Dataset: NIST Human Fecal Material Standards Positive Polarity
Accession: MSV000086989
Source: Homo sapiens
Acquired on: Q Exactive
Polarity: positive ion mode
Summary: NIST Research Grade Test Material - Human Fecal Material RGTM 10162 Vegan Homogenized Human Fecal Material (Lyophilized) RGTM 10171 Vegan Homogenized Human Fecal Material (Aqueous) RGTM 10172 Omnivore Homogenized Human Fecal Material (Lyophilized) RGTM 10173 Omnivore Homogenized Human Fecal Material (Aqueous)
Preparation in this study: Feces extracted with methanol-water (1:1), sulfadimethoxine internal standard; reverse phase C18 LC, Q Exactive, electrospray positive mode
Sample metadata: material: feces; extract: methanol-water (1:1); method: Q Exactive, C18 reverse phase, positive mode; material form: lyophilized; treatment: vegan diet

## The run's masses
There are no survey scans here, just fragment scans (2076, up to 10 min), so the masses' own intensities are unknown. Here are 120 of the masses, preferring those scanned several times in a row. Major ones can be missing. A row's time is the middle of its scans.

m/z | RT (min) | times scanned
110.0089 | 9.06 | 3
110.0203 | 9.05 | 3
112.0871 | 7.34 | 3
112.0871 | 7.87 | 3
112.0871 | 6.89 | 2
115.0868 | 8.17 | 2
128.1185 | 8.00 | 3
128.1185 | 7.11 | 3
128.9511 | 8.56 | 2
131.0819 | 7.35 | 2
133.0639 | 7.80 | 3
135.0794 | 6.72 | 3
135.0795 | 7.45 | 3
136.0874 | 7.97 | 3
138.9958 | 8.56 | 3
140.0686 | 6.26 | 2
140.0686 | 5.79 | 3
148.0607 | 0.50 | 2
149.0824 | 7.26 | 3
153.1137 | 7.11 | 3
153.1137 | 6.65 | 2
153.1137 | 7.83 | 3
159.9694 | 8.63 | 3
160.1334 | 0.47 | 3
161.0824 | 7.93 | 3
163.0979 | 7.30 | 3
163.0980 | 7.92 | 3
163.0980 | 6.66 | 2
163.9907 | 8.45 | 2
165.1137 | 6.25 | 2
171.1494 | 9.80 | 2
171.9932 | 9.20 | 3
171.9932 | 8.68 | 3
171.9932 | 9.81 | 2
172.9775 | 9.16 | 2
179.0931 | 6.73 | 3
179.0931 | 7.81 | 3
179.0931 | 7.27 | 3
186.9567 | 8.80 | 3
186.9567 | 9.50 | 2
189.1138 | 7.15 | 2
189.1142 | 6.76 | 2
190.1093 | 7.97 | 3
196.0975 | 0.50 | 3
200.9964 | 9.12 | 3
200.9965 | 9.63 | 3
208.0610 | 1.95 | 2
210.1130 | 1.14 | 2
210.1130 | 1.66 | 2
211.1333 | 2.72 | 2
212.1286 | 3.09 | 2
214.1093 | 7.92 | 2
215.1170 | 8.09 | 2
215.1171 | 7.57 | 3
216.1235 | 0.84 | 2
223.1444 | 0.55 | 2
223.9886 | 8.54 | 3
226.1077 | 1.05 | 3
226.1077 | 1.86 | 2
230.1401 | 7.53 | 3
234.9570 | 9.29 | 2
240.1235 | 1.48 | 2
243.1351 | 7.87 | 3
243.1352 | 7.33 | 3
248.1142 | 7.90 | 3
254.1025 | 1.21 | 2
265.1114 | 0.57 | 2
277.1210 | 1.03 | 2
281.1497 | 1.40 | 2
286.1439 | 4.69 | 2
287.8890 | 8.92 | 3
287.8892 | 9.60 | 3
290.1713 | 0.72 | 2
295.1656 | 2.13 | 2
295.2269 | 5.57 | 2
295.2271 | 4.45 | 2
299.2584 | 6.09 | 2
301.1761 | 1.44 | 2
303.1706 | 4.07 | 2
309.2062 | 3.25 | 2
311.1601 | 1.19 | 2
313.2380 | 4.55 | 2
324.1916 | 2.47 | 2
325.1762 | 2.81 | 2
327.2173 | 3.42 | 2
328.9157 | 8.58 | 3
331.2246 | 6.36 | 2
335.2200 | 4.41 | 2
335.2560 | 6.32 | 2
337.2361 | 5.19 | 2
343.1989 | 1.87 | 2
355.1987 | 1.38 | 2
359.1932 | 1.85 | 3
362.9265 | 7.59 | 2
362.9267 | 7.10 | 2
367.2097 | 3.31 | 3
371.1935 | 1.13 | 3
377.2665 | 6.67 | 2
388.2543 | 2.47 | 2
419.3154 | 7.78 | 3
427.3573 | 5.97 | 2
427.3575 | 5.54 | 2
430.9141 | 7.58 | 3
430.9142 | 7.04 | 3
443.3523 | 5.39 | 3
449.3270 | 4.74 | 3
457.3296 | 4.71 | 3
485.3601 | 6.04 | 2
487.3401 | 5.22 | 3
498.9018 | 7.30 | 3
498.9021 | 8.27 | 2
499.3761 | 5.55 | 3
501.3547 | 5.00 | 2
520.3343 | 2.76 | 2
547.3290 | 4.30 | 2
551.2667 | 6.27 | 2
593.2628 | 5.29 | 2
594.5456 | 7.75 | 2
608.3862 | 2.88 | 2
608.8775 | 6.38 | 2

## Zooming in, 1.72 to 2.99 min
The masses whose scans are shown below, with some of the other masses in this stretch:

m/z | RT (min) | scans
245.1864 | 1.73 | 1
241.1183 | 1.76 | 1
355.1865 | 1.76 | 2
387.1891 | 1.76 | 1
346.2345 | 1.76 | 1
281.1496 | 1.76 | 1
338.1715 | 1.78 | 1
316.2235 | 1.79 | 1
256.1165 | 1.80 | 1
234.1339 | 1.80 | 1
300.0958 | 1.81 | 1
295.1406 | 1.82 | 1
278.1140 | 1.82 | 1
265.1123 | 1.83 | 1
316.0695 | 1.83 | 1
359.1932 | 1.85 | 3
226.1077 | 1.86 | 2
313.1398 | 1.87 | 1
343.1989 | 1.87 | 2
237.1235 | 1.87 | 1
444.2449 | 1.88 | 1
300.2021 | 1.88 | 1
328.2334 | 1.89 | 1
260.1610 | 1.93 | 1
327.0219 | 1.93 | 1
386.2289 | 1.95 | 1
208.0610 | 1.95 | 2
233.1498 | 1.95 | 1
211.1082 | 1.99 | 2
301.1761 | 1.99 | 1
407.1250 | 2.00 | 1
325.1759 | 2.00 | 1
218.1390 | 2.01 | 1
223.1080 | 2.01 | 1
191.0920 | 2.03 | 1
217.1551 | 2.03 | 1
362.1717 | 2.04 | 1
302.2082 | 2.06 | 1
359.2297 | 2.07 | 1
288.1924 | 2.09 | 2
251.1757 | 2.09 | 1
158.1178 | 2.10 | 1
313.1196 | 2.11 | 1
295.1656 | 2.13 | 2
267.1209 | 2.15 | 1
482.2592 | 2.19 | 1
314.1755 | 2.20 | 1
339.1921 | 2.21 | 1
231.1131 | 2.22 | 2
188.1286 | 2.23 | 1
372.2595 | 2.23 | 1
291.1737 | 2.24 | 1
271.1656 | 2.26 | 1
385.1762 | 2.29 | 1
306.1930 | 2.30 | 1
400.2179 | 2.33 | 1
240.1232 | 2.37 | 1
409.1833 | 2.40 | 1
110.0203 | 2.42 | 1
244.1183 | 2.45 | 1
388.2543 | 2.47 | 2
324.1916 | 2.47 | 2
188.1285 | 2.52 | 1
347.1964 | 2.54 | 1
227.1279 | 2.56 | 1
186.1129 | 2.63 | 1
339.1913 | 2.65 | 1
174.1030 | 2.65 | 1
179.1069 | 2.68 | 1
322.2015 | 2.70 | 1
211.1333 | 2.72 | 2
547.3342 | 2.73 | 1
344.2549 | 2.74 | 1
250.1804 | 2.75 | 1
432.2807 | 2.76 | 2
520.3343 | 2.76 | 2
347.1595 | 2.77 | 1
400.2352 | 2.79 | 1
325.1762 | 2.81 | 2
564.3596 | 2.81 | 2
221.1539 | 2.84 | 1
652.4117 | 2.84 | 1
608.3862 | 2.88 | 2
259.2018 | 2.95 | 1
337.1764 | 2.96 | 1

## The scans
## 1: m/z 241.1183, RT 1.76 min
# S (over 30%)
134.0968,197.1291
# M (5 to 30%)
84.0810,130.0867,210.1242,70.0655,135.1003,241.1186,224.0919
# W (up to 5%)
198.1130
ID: The ion is C11H17N2O4+. Confidence 0.99. Likely class: Carboxylic acids and derivatives.
Peaks:
m/z 70.0655 C4H8N+
m/z 84.0810 C5H10N+
m/z 130.0867 C6H12NO2+
m/z 134.0968 C9H12N+
m/z 197.1291 C10H17N2O2+
m/z 198.1130 C10H16NO3+
m/z 224.0919 C11H14NO4+
m/z 241.1186 C11H17N2O4+ (precursor)

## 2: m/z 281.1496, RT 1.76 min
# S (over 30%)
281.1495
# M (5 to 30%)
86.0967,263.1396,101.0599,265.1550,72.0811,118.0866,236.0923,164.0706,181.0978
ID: Ion formula probably C14H21N2O4+. Confidence 0.77.
Peaks:
m/z 72.0811 C4H10N+
m/z 86.0967 C5H12N+
m/z 101.0599 C5H9O2+
m/z 118.0866 C5H12NO2+
m/z 164.0706 C9H10NO2+
m/z 181.0978 C9H13N2O2+
m/z 236.0923 C12H14NO4+
m/z 263.1396 C14H19N2O3+
m/z 281.1495 C14H21N2O4+ (precursor)

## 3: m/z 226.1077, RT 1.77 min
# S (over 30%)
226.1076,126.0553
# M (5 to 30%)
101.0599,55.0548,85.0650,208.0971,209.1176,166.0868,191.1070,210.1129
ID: The ion is C11H16NO4+. Confidence 1.00.
Peaks:
m/z 55.0548 C4H7+
m/z 85.0650 C5H9O+
m/z 101.0599 C5H9O2+
m/z 126.0553 C6H8NO2+
m/z 166.0868 C9H12NO2+
m/z 208.0971 C11H14NO3+
m/z 226.1076 C11H16NO4+ (precursor)

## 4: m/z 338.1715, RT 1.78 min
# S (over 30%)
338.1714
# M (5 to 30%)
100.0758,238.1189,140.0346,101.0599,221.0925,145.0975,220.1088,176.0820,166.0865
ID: Ion formula probably C16H24N3O5+. Confidence 0.53.
Peaks:
m/z 100.0758 C5H10NO+
m/z 101.0599 C5H9O2+
m/z 140.0346 C6H6NO3+
m/z 145.0975 C6H13N2O2+
m/z 166.0865 C9H12NO2+
m/z 176.0820 C9H10N3O+
m/z 220.1088 C11H14N3O2+
m/z 221.0925 C11H13N2O3+
m/z 238.1189 C11H16N3O3+
m/z 338.1714 C16H24N3O5+ (precursor)

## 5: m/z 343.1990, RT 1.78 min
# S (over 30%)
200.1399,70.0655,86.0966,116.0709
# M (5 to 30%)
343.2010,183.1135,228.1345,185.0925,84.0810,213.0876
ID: C15H27N4O5+; most likely C15H26N4O5 as [M+H]+. No structure assigned. Confidence 0.95. Likely class: Carboxylic acids and derivatives.
Peaks:
m/z 70.0655 C4H8N+
m/z 84.0810 C5H10N+
m/z 86.0966 C5H12N+
m/z 116.0709 C5H10NO2+
m/z 183.1135 C9H15N2O2+
m/z 185.0925 C8H13N2O3+
m/z 200.1399 C9H18N3O2+
m/z 213.0876 C9H13N2O4+
m/z 228.1345 C10H18N3O3+
m/z 343.2010 C15H27N4O5+ (precursor)
Possible structures for C15H26N4O5 [M+H]+ (probability):
Asn-Ile-Pro, CCC(C)C(NC(=O)C(N)CC(N)=O)C(=O)N1CCCC1C(=O)O 0.06
Asn-Leu-Pro, CC(C)CC(NC(=O)C(N)CC(N)=O)C(=O)N1CCCC1C(=O)O 0.06
other 0.88

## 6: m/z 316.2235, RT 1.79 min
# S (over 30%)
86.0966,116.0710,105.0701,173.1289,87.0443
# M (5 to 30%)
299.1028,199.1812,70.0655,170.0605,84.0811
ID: C15H30N3O4+; most likely C15H29N3O4 as [M+H]+. No structure assigned. Confidence 0.91.
Peaks:
m/z 70.0655 C4H8N+
m/z 84.0811 C5H10N+
m/z 86.0966 C5H12N+
m/z 87.0443 C4H7O2+
m/z 105.0701 C8H9+
m/z 116.0710 C5H10NO2+
m/z 170.0605 C11H8NO+
m/z 173.1289 C8H17N2O2+
m/z 199.1812 C11H23N2O+

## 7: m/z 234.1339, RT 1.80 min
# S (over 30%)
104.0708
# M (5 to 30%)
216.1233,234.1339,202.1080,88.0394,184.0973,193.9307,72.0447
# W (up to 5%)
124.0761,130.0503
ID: The ion is C10H20NO5+. Confidence 1.00. Likely class: Carboxylic acids and derivatives.
Peaks:
m/z 72.0447 C3H6NO+
m/z 88.0394 C3H6NO2+
m/z 104.0708 C4H10NO2+
m/z 124.0761 C7H10NO+
m/z 130.0503 C5H8NO3+
m/z 184.0973 C9H14NO3+
m/z 202.1080 C9H16NO4+
m/z 216.1233 C10H18NO4+
m/z 234.1339 C10H20NO5+ (precursor)

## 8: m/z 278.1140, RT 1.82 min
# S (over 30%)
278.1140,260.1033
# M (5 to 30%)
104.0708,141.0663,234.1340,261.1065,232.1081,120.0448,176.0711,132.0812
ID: The ion is C13H16N3O4+. Confidence 0.99.
Peaks:
m/z 104.0708 C4H10NO2+
m/z 120.0448 C7H6NO+
m/z 132.0812 C9H10N+
m/z 141.0663 C6H9N2O2+
m/z 176.0711 C10H10NO2+
m/z 232.1081 C12H14N3O2+
m/z 260.1033 C13H14N3O3+
m/z 278.1140 C13H16N3O4+ (precursor)

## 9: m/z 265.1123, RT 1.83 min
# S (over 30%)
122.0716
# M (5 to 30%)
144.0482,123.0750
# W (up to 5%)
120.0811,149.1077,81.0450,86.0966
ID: The ion is C12H17N4OS+. Confidence 1.00. Likely class: Diazines.
Peaks:
m/z 122.0716 C6H8N3+
m/z 144.0482 C6H10NOS+

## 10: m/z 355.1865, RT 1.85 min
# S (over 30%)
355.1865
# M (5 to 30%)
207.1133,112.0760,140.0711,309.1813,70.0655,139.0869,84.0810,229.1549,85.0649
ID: C17H27N2O6+; most likely C17H26N2O6 as [M+H]+. No structure assigned. Confidence 0.77.
Peaks:
m/z 70.0655 C4H8N+
m/z 84.0810 C5H10N+
m/z 85.0649 C5H9O+
m/z 112.0760 C6H10NO+
m/z 139.0869 C7H11N2O+
m/z 140.0711 C7H10NO2+
m/z 207.1133 C11H15N2O2+
m/z 229.1549 C11H21N2O3+
m/z 309.1813 C16H25N2O4+
m/z 355.1865 C17H27N2O6+ (precursor)

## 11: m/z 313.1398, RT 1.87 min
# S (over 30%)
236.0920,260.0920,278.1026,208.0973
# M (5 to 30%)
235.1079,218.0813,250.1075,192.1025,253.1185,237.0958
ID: C14H21N2O6+; most likely C14H20N2O6 as [M+H]+. No structure assigned. Confidence 0.83.
Peaks:
m/z 192.1025 C11H14NO2+
m/z 208.0973 C11H14NO3+
m/z 218.0813 C12H12NO3+
m/z 235.1079 C12H15N2O3+
m/z 236.0920 C12H14NO4+
m/z 250.1075 C13H16NO4+
m/z 253.1185 C12H17N2O4+
m/z 260.0920 C14H14NO4+
m/z 278.1026 C14H16NO5+

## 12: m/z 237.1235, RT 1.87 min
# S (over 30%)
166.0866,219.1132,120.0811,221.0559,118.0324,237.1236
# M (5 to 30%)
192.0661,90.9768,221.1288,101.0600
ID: The ion is C12H17N2O3+. Confidence 1.00.
Peaks:
m/z 101.0600 C5H9O2+
m/z 120.0811 C8H10N+
m/z 166.0866 C9H12NO2+
m/z 192.0661 C10H10NO3+
m/z 219.1132 C12H15N2O2+
m/z 237.1236 C12H17N2O3+ (precursor)

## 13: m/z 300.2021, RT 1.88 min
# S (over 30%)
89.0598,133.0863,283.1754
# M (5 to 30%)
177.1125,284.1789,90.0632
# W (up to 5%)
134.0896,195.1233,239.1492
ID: [M+NH4]+ of C12H26O7: Hexaethylene glycol, OCCOCCOCCOCCOCCOCCO. Confidence 0.94. Likely class: Organooxygen compounds.
Peaks:
m/z 89.0598 C4H9O2+ (*CCOCCO)
m/z 133.0863 C6H13O3+ (*CCOCCOCCO)
m/z 283.1754 C12H27O7+
Possible structures for C12H26O7 [M+NH4]+ (probability):
Hexaethylene glycol, OCCOCCOCCOCCOCCOCCO 0.94
other 0.06

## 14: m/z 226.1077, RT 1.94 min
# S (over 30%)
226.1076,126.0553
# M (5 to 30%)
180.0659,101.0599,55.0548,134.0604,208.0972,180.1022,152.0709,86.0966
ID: The ion is C11H16NO4+. Confidence 1.00.
Peaks:
m/z 55.0548 C4H7+
m/z 86.0966 C5H12N+
m/z 101.0599 C5H9O2+
m/z 126.0553 C6H8NO2+
m/z 134.0604 C8H8NO+
m/z 152.0709 C8H10NO2+
m/z 180.0659 C9H10NO3+
m/z 180.1022 C10H14NO2+
m/z 208.0972 C11H14NO3+
m/z 226.1076 C11H16NO4+ (precursor)

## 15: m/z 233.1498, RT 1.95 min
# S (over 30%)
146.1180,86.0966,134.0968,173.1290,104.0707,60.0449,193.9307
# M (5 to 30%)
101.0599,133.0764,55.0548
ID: The ion is C10H21N2O4+. Confidence 1.00. Likely class: Carboxylic acids and derivatives.
Peaks:
m/z 55.0548 C4H7+
m/z 60.0449 C2H6NO+
m/z 86.0966 C5H12N+
m/z 101.0599 C5H9O2+
m/z 104.0707 C4H10NO2+
m/z 133.0764 C8H9N2+
m/z 134.0968 C9H12N+
m/z 146.1180 C7H16NO2+
m/z 173.1290 C8H17N2O2+

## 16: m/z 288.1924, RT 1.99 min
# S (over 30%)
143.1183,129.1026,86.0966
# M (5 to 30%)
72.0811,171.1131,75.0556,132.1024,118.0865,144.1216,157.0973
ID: C13H26N3O4+; most likely C13H25N3O4 as [M+H]+. No structure assigned. Confidence 0.97.
Peaks:
m/z 72.0811 C4H10N+
m/z 75.0556 C2H7N2O+
m/z 86.0966 C5H12N+
m/z 118.0865 C5H12NO2+
m/z 129.1026 C6H13N2O+
m/z 132.1024 C6H14NO2+
m/z 143.1183 C7H15N2O+
m/z 157.0973 C7H13N2O2+
m/z 171.1131 C8H15N2O2+
Possible structures for C13H25N3O4 [M+H]+ (probability):
Gly-Ile-Val, CCC(C)C(NC(=O)CN)C(=O)NC(C(=O)O)C(C)C 0.23
Gly-Leu-Val, CC(C)CC(NC(=O)CN)C(=O)NC(C(=O)O)C(C)C 0.07
other 0.70

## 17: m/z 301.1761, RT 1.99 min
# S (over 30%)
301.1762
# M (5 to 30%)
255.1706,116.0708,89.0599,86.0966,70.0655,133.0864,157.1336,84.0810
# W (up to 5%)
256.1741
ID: C14H25N2O5+; most likely C14H24N2O5 as [M+H]+. No structure assigned. Confidence 0.94. Likely class: Carboxylic acids and derivatives.
Peaks:
m/z 70.0655 C4H8N+
m/z 84.0810 C5H10N+
m/z 86.0966 C5H12N+
m/z 89.0599 C4H9O2+
m/z 116.0708 C5H10NO2+
m/z 133.0864 C6H13O3+
m/z 157.1336 C8H17N2O+
m/z 255.1706 C13H23N2O3+
m/z 301.1762 C14H25N2O5+ (precursor)

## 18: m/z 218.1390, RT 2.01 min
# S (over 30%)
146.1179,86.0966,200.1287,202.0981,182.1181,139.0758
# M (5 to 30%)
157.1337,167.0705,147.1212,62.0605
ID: The ion is C10H20NO4+. Confidence 1.00.
Peaks:
m/z 62.0605 C2H8NO+
m/z 86.0966 C5H12N+
m/z 139.0758 C8H11O2+
m/z 146.1179 C7H16NO2+
m/z 182.1181 C10H16NO2+
m/z 200.1287 C10H18NO3+

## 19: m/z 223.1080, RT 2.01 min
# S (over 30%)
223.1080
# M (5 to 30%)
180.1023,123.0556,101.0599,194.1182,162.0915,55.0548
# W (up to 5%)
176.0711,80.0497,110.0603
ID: The ion is C11H15N2O3+. Confidence 0.95.
Peaks:
m/z 55.0548 C4H7+
m/z 80.0497 C5H6N+
m/z 101.0599 C5H9O2+
m/z 110.0603 C6H8NO+
m/z 123.0556 C6H7N2O+
m/z 162.0915 C10H12NO+
m/z 176.0711 C10H10NO2+
m/z 180.1023 C10H14NO2+
m/z 223.1080 C11H15N2O3+ (precursor)

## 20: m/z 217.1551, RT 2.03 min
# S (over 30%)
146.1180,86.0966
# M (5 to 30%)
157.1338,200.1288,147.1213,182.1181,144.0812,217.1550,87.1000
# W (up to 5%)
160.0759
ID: C10H21N2O3+; most likely C10H20N2O3 as [M+H]+. No structure assigned. Confidence 0.99. Likely class: Carboxylic acids and derivatives.
Peaks:
m/z 86.0966 C5H12N+
m/z 146.1180 C7H16NO2+
m/z 157.1338 C8H17N2O+
m/z 182.1181 C10H16NO2+
m/z 200.1288 C10H18NO3+
m/z 217.1550 C10H21N2O3+ (precursor)
Possible structures for C10H20N2O3 [M+H]+ (probability):
COC(=O)C(CC(C)C)NC(=O)C(C)N (in silico) 0.07
CCC(C)C(NC(=O)C(C)N)C(=O)OC (in silico) 0.03
other 0.90

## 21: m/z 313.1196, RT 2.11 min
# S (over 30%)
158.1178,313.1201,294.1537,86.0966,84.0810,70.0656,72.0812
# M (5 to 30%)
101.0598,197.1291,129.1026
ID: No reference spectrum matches. No formula scored well. Fragments with one fitting formula: 158.1178 C8H16NO2+, 129.1026 C6H13N2O+, 101.0598 C5H9O2+, 86.0966 C5H12N+, 84.0810 C5H10N+, 72.0812 C4H10N+, 70.0656 C4H8N+.

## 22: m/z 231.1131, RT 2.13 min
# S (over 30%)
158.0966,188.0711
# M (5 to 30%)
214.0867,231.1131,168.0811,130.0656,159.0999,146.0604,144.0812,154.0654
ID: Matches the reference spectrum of Tetrahydroharman-3-carboxylic acid. Formula C13H14N2O2, ion [M+H]+, structure c1ccc2[nH]c3c(c2c1)CC(C(=O)O)NC3C. Compound class: Harmala alkaloids.
Peaks:
m/z 130.0656 C9H8N+ indolylmethyl (quinolinium)
m/z 144.0812 C10H10N+
m/z 146.0604 C9H8NO+
m/z 154.0654 C11H8N+
m/z 158.0966 C11H12N+
m/z 168.0811 C12H10N+
m/z 188.0711 C11H10NO2+
m/z 214.0867 C13H12NO2+
m/z 231.1131 C13H15N2O2+ (precursor)

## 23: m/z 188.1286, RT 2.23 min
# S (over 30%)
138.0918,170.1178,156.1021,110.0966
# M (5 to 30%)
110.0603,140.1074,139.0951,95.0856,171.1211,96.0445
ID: C9H18NO3+; most likely C9H17NO3 as [M+H]+. No structure assigned. Confidence 0.99.
Peaks:
m/z 95.0856 C7H11+
m/z 96.0445 C5H6NO+
m/z 110.0603 C6H8NO+
m/z 110.0966 C7H12N+
m/z 138.0918 C8H12NO+
m/z 140.1074 C8H14NO+
m/z 156.1021 C8H14NO2+
m/z 170.1178 C9H16NO2+

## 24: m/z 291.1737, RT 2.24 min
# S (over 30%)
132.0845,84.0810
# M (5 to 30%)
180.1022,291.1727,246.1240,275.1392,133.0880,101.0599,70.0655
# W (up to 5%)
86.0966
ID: C13H27N2O3S+; most likely C13H26N2O3S as [M+H]+. No structure assigned. Confidence 0.83. Likely class: Carboxylic acids and derivatives.
Peaks:
m/z 70.0655 C4H8N+
m/z 84.0810 C5H10N+
m/z 86.0966 C5H12N+
m/z 101.0599 C5H9O2+
m/z 132.0845 C6H14NS+
m/z 180.1022 C10H14NO2+
m/z 291.1727 C13H27N2O3S+ (precursor)
Possible structures for C13H26N2O3S [M+H]+ (probability):
CCCCSCC(N)C(=O)NC(CC(C)C)C(=O)O 0.08
CCC(C)C(NC(=O)C(N)CCCCSC)C(=O)O (in silico) 0.05
other 0.87

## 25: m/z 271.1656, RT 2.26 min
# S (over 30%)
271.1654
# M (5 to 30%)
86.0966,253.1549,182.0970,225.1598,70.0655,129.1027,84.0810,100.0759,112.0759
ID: Ion formula probably C13H23N2O4+. This scan alone may not settle the call. Confidence 0.75.
Peaks:
m/z 70.0655 C4H8N+
m/z 84.0810 C5H10N+
m/z 86.0966 C5H12N+
m/z 100.0759 C5H10NO+
m/z 112.0759 C6H10NO+
m/z 129.1027 C6H13N2O+
m/z 182.0970 C13H12N+
m/z 225.1598 C12H21N2O2+
m/z 253.1549 C13H21N2O3+
m/z 271.1654 C13H23N2O4+ (precursor)

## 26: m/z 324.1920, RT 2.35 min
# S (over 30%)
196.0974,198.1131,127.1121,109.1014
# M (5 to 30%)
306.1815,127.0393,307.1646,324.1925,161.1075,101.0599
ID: C16H26N3O4+; most likely C16H25N3O4 as [M+H]+. No structure assigned. Confidence 0.80.
Peaks:
m/z 101.0599 C5H9O2+
m/z 109.1014 C8H13+
m/z 127.0393 C6H7O3+
m/z 127.1121 C8H15O+
m/z 161.1075 C10H13N2+
m/z 196.0974 C10H14NO3+
m/z 198.1131 C10H16NO3+
m/z 306.1815 C16H24N3O3+
m/z 324.1925 C16H26N3O4+ (precursor)

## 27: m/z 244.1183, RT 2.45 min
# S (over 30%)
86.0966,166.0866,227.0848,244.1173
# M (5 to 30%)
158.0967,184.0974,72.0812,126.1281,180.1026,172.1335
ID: C11H18NO5+; most likely C11H17NO5 as [M+H]+. No structure assigned. Confidence 0.87.
Peaks:
m/z 72.0812 C4H10N+
m/z 86.0966 C5H12N+
m/z 126.1281 C8H16N+
m/z 166.0866 C9H12NO2+
m/z 172.1335 C9H18NO2+
m/z 180.1026 C10H14NO2+
m/z 184.0974 C9H14NO3+
m/z 244.1173 C11H18NO5+ (precursor)

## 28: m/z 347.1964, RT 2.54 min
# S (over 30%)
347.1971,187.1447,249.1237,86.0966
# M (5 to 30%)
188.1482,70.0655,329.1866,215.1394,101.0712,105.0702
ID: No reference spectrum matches. Ranked ion formulas (unconfirmed): C19H27N2O4+ 0.90. The first would be C19H26N2O4 as [M+H]+. Under C19H27N2O4+: fragment formulas: 329.1866 C19H25N2O3+, 249.1237 C13H17N2O3+, 215.1394 C10H19N2O3+, 187.1447 C9H19N2O2+, 105.0702 C8H9+, 101.0712 C4H9N2O+, 86.0966 C5H12N+, 70.0655 C4H8N+. Neutral losses: H2O to 329.1866.

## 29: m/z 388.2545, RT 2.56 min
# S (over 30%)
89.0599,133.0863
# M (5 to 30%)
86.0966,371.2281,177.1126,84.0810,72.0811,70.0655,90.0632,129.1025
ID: The ion is C16H38NO9+. Confidence 0.99. Likely class: Organooxygen compounds.
Peaks:
m/z 89.0599 C4H9O2+
m/z 133.0863 C6H13O3+
m/z 177.1126 C8H17O4+
m/z 371.2281 C16H35O9+

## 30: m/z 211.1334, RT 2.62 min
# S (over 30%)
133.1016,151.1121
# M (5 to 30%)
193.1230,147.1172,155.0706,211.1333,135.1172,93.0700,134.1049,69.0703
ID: Jasmonic acid, C12H18O3, [M+H]+, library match (level 2). SMILES CCC=CCC1C(=O)CCC1CC(=O)O. Class: Fatty Acyls.
Peaks:
m/z 69.0703 C5H9+ (*CC=CCC)
m/z 93.0700 C7H9+
m/z 133.1016 C10H13+
m/z 147.1172 C11H15+
m/z 151.1121 C10H15O+ (*C1CCC(=O)C1CC=CCC)
m/z 155.0706 C8H11O3+ (*CC1C(=O)CCC1CC(=O)O)
m/z 193.1230 C12H17O2+
m/z 211.1333 C12H19O3+ (precursor)

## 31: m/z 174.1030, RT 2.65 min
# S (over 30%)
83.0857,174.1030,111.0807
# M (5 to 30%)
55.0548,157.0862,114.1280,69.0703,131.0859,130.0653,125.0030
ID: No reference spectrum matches. No formula scored well. Fragments with one fitting formula: 131.0859 C10H11+, 130.0653 C9H8N+, 114.1280 C7H16N+, 111.0807 C7H11O+, 83.0857 C6H11+, 69.0703 C5H9+, 55.0548 C4H7+.

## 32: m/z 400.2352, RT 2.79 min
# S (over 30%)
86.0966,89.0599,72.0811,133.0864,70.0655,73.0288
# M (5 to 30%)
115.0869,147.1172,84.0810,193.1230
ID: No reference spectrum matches. No formula scored well. Fragments with one fitting formula: 147.1172 C11H15+, 133.0864 C6H13O3+, 115.0869 C5H11N2O+, 89.0599 C4H9O2+, 86.0966 C5H12N+, 84.0810 C5H10N+, 73.0288 C3H5O2+, 72.0811 C4H10N+, 70.0655 C4H8N+.

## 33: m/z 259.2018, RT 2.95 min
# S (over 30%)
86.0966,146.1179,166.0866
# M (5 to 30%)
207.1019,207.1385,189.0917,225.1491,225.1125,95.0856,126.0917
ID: C13H27N2O3+; most likely C13H26N2O3 as [M+H]+. No structure assigned. Confidence 0.92. Likely class: Carboxylic acids and derivatives. This scan alone may not settle the call.
Peaks:
m/z 86.0966 C5H12N+
m/z 95.0856 C7H11+
m/z 126.0917 C7H12NO+
m/z 146.1179 C7H16NO2+

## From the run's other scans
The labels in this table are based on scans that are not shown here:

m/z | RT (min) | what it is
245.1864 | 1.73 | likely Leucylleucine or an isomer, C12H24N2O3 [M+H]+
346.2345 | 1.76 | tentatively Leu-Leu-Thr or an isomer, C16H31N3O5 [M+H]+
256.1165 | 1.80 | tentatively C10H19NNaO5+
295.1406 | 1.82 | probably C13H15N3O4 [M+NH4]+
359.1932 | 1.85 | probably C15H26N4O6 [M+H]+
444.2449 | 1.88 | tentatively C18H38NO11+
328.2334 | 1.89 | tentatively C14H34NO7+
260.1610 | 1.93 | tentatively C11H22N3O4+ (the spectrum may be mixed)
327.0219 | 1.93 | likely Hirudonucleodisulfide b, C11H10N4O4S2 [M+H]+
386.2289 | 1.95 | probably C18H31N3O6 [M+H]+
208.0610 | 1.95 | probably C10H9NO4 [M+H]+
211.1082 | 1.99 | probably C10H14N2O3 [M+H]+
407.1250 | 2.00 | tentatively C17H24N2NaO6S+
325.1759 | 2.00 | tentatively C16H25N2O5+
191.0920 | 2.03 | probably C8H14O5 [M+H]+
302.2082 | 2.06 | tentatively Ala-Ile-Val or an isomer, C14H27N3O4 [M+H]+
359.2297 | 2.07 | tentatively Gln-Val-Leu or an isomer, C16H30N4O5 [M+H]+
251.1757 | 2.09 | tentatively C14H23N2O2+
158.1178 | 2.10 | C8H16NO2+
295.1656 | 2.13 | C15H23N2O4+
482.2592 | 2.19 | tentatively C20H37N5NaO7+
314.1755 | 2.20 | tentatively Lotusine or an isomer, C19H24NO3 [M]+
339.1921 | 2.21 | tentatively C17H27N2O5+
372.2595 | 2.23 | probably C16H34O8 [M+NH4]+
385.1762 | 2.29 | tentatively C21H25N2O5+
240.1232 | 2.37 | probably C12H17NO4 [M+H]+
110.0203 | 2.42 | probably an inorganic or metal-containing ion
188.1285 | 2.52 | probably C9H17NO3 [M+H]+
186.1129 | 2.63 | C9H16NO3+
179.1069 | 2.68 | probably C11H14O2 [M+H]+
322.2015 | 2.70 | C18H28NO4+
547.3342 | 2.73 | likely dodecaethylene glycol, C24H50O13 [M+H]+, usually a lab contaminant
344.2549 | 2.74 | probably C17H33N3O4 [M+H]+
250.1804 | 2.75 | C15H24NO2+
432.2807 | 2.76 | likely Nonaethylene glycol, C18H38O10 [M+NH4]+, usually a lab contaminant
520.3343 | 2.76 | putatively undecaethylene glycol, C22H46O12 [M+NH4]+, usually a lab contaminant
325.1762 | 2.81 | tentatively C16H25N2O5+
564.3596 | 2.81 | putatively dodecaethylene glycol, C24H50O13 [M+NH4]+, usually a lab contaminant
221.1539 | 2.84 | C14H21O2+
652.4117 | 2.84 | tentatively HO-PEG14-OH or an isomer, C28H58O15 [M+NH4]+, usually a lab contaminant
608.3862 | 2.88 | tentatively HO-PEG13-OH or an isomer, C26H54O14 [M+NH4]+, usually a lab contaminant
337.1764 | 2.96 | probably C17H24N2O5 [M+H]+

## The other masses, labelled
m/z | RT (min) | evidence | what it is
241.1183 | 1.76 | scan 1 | C11H17N2O4+
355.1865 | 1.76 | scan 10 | probably C17H26N2O6 [M+H]+
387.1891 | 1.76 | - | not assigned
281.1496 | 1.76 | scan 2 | tentatively C14H21N2O4+
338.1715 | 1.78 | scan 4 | tentatively C16H24N3O5+
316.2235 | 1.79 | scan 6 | probably C15H29N3O4 [M+H]+
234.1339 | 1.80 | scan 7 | C10H20NO5+
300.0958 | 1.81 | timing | probably [M+Na]+ of the molecule that gives 295.1406 (C13H15N3O4)
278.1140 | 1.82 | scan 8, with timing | probably [M+H]+ of the molecule that gives 295.1406 (C13H15N3O4)
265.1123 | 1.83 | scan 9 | C12H17N4OS+
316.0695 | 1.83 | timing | probably [M+K]+ of the molecule that gives 295.1406 (C13H15N3O4)
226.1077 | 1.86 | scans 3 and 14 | C11H16NO4+
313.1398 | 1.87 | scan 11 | probably C14H20N2O6 [M+H]+
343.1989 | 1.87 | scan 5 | probably C15H26N4O5 [M+H]+
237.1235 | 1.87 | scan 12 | C12H17N2O3+
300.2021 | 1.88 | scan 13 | Hexaethylene glycol, C12H26O7 [M+NH4]+, usually a lab contaminant
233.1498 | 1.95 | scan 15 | C10H21N2O4+
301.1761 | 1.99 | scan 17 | probably C14H24N2O5 [M+H]+
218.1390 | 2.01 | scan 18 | C10H20NO4+
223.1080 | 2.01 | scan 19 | C11H15N2O3+
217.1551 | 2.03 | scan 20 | probably C10H20N2O3 [M+H]+
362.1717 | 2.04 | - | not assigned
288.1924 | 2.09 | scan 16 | probably C13H25N3O4 [M+H]+
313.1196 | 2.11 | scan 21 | not assigned
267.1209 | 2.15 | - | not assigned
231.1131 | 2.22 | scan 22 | putatively Tetrahydroharman-3-carboxylic acid, C13H14N2O2 [M+H]+
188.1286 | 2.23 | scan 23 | probably C9H17NO3 [M+H]+
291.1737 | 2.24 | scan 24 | probably C13H26N2O3S [M+H]+
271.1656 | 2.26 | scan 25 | tentatively C13H23N2O4+
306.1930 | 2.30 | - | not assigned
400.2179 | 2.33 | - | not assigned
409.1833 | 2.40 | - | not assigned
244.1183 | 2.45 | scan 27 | probably C11H17NO5 [M+H]+
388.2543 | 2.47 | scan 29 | C16H38NO9+
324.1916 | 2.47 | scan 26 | probably C16H25N3O4 [M+H]+
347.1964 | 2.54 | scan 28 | not assigned
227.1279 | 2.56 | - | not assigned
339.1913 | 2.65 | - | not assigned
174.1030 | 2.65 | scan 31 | not assigned
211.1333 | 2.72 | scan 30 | putatively Jasmonic acid, C12H18O3 [M+H]+
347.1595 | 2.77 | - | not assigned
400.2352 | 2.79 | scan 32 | not assigned
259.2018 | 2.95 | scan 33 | probably C13H26N2O3 [M+H]+

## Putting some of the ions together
- At 1.82 min, 4 masses probably come from one molecule, C13H15N3O4: 295.1406 [M+NH4]+, 278.1140 [M+H]+, 300.0958 [M+Na]+ and 316.0695 [M+K]+.